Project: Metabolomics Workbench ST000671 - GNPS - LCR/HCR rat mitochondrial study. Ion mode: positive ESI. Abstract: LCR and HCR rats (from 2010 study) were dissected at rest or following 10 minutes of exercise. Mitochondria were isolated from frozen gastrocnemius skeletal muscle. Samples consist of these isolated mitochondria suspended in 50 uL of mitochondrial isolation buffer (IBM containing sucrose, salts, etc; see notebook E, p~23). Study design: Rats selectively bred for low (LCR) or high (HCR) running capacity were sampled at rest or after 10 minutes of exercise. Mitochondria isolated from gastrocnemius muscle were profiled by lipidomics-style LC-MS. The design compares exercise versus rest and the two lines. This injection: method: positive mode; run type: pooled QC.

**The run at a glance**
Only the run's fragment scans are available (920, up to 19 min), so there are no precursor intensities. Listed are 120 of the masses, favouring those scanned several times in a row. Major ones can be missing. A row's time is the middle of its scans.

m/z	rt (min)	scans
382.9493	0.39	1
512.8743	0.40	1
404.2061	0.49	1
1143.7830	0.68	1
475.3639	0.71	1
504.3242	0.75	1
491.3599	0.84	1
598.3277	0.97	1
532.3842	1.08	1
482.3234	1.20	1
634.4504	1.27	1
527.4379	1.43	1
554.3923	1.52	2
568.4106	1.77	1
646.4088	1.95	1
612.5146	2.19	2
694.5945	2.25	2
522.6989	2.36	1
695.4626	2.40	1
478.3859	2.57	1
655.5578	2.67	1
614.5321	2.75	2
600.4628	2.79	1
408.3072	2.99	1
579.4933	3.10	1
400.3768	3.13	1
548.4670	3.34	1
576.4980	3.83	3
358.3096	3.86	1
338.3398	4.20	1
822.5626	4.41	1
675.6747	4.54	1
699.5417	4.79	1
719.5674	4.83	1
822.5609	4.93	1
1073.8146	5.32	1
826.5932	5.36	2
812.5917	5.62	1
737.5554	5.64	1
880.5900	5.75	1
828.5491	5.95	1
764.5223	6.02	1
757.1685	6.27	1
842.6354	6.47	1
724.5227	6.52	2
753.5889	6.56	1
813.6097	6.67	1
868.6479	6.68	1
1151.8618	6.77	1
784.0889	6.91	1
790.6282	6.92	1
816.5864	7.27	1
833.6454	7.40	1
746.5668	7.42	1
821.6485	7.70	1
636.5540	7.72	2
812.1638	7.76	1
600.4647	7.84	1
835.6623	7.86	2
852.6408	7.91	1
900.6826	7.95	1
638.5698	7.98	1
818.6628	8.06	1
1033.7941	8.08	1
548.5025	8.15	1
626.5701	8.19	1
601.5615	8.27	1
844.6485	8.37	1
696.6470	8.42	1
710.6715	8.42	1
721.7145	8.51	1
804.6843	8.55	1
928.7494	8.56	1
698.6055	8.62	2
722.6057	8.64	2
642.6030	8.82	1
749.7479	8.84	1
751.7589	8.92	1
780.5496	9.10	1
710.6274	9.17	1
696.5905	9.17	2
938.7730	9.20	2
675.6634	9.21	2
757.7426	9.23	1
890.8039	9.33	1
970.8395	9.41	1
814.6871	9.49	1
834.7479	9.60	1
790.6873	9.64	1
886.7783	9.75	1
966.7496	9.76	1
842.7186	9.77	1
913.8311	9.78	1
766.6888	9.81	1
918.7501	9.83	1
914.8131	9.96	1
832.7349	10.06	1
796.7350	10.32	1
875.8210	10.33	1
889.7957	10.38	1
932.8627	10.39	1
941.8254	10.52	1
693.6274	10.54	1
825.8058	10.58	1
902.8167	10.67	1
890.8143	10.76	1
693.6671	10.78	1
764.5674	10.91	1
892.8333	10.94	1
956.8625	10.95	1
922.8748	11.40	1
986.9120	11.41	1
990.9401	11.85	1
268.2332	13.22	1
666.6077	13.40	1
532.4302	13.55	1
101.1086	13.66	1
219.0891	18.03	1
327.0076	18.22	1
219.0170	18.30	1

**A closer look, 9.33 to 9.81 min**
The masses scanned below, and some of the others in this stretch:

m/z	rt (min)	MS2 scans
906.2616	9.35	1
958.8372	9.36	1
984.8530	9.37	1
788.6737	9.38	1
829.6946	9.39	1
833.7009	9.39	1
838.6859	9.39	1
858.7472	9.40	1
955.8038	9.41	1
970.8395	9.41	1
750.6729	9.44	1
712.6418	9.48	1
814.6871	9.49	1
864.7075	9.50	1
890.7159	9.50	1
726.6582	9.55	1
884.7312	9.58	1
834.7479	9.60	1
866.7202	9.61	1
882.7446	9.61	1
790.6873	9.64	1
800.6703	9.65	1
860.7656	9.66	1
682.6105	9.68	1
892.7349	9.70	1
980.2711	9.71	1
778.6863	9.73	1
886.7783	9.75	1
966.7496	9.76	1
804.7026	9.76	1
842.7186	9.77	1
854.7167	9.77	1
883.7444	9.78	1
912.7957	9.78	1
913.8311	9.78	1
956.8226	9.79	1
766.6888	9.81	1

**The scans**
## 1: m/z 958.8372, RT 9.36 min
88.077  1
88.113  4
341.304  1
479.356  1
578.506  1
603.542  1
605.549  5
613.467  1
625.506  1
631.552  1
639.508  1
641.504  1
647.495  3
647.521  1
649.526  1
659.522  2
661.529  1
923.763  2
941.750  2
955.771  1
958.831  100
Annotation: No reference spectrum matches. Formula: undetermined. Low-mass fragments fit 88.113 C5H14N+, 88.077 C4H10NO+.

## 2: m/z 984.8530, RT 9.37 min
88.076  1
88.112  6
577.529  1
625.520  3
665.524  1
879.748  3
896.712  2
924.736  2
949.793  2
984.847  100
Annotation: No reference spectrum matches. Formula: undetermined. Low-mass fragments fit 88.112 C5H14N+, 88.076 C4H10NO+.

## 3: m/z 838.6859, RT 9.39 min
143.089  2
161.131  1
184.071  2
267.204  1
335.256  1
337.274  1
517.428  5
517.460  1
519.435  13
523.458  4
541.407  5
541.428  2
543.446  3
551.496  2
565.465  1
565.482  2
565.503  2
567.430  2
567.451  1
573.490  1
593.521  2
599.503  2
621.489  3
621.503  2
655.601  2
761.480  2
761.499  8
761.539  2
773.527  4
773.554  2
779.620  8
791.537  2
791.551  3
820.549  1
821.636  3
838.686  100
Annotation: Best ion formula, uncertain: C53H92NO6+.

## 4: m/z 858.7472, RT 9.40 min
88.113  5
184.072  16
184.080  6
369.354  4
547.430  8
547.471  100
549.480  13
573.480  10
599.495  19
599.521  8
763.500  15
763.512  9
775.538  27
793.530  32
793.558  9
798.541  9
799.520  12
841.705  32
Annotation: Best ion formula, uncertain: C54H100NO6+.

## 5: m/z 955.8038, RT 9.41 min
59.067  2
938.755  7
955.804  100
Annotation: Ion formula C59H107N2O7+; adduct and structure open. Another ion of the same compound would help confirm this.

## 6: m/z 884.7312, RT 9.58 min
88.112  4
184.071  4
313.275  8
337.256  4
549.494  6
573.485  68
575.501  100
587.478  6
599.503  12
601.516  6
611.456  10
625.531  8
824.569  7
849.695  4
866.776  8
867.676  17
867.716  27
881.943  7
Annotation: Best ion formula, uncertain: C55H98NO7+.
Peaks:
313.275 = C19H37O3+
573.485 = C37H65O4+
575.501 = C37H67O4+
599.503 = C39H67O4+
601.516 = C39H69O4+
611.456 = C38H61NO5+•
849.695 = C55H93O6+ (loss of H2O + NH3)

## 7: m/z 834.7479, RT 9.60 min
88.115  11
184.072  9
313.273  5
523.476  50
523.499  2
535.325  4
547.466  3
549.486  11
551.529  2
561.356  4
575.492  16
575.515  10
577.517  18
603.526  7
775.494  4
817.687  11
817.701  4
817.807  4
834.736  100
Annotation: Best ion formula, uncertain: C52H100NO6+. Confidence 0.63.
Peaks:
313.273 = C19H37O3+
523.476 = C33H63O4+
549.486 = C35H65O4+
575.492 = C36H65NO4+•
577.517 = C37H69O4+
603.526 = C38H69NO4+•

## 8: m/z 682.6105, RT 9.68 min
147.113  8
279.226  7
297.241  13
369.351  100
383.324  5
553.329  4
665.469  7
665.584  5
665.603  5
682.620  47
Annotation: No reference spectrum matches. Ranked ion formulas (unconfirmed): C40H80N3O5+ 0.18.

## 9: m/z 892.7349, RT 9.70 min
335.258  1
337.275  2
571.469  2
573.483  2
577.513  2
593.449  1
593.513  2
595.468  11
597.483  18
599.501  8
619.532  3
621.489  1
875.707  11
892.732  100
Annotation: Level 3: TG 54:8 | C57H94O6 | [M+NH4]+. Only the total of carbons and double bonds is known.
Peaks:
335.258 = C21H35O3+
337.275 = C21H37O3+
571.469 = C37H63O4+
593.513 = C37H69O5+
595.468 = C39H63O4+
599.501 = C39H67O4+
619.532 = C39H71O5+
621.489 = C41H65O4+
875.707 = C57H95O6+ (loss of NH3)
892.732 = C57H98NO6+ (precursor)

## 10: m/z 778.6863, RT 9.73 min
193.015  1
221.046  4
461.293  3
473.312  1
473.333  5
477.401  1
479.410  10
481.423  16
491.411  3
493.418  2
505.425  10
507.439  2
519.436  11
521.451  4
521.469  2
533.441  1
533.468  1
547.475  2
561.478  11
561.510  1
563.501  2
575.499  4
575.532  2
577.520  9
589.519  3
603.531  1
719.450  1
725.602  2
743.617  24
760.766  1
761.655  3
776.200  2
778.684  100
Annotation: Precursor ion composition C48H92NO6+; no structure assigned.
Peaks:
479.410 = C30H55O4+
481.423 = C30H57O4+
491.411 = C31H55O4+
505.425 = C32H57O4+
507.439 = C32H59O4+
547.475 = C35H63O4+
561.478 = C35H63NO4+•
561.510 = C33H69O6+
563.501 = C36H67O4+
577.520 = C37H69O4+
589.519 = C38H69O4+
603.531 = C39H71O4+
778.684 = C48H92NO6+ (precursor)

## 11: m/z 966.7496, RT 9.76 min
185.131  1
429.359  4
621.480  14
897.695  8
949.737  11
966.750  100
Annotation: Best ion formula, uncertain: C63H100NO6+. This scan alone may not settle the call.

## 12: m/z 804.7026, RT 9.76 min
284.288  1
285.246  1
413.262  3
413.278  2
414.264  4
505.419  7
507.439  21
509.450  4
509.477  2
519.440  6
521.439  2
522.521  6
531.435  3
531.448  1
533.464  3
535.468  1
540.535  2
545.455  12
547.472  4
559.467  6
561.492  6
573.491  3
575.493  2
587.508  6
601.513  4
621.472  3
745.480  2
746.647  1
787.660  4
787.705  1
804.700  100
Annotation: Formula only (level 4): ion C50H94NO6+; adduct uncertain.
Peaks:
507.439 = C32H59O4+
519.440 = C33H59O4+
522.521 = C34H68NO2+
540.535 = C34H70NO3+
545.455 = C35H61O4+
547.472 = C35H63O4+
561.492 = C36H65O4+
573.491 = C37H65O4+
587.508 = C38H67O4+
804.700 = C50H94NO6+ (precursor)

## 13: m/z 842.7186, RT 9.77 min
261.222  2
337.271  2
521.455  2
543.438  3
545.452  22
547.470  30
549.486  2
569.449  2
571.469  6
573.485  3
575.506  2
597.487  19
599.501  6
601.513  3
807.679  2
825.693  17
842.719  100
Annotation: [M+NH4]+ of TG 50:5, C53H92O6 (rule-based lipid annotation).
Peaks:
261.222 = C18H29O+
521.455 = C33H61O4+
543.438 = C35H59O4+
547.470 = C35H63O4+
549.486 = C35H65O4+
571.469 = C37H63O4+
573.485 = C37H65O4+
575.506 = C37H67O4+
597.487 = C39H65O4+
599.501 = C39H67O4+
825.693 = C53H93O6+ (loss of NH3)
842.719 = C53H96NO6+ (precursor)

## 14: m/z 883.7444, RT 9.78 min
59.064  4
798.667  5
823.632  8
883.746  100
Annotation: Best ion formula, uncertain: C55H99N2O6+. Another ion of the same compound would help confirm this.

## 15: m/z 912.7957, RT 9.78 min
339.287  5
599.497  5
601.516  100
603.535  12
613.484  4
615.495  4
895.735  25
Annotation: Ion C58H106NO6+, likely [M+NH4]+ of C58H102O6; structure open. Confidence 0.98. Class: Glycerolipids.
Peaks:
339.287 = C21H39O3+
601.516 = C39H69O4+
603.535 = C39H71O4+
613.484 = C39H65O5+
615.495 = C39H67O5+

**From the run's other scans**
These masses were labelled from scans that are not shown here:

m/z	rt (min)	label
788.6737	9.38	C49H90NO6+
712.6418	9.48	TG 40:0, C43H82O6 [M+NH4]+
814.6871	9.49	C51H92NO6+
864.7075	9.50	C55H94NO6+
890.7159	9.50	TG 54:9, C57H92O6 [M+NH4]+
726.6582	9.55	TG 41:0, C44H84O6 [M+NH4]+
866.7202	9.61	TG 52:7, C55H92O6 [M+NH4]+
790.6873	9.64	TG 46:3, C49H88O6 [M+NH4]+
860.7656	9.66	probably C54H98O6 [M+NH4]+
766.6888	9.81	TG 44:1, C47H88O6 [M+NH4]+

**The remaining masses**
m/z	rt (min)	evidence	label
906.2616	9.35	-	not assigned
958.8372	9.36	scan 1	not assigned
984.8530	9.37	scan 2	not assigned
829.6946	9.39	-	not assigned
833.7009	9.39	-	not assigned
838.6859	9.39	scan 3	tentatively C53H92NO6+
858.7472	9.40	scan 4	tentatively C54H100NO6+
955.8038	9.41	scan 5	probably C59H107N2O7+
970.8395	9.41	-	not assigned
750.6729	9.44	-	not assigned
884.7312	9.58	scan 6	tentatively C55H98NO7+
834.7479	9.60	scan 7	tentatively C52H100NO6+
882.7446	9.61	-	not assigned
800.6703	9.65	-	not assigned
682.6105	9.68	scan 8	not assigned
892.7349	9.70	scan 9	TG 54:8, C57H94O6 [M+NH4]+
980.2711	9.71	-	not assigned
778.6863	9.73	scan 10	C48H92NO6+
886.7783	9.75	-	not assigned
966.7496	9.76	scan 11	tentatively C63H100NO6+
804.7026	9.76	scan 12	C50H94NO6+
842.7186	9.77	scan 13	TG 50:5, C53H92O6 [M+NH4]+
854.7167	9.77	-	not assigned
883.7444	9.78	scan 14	tentatively C55H99N2O6+
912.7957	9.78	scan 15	probably C58H102O6 [M+NH4]+
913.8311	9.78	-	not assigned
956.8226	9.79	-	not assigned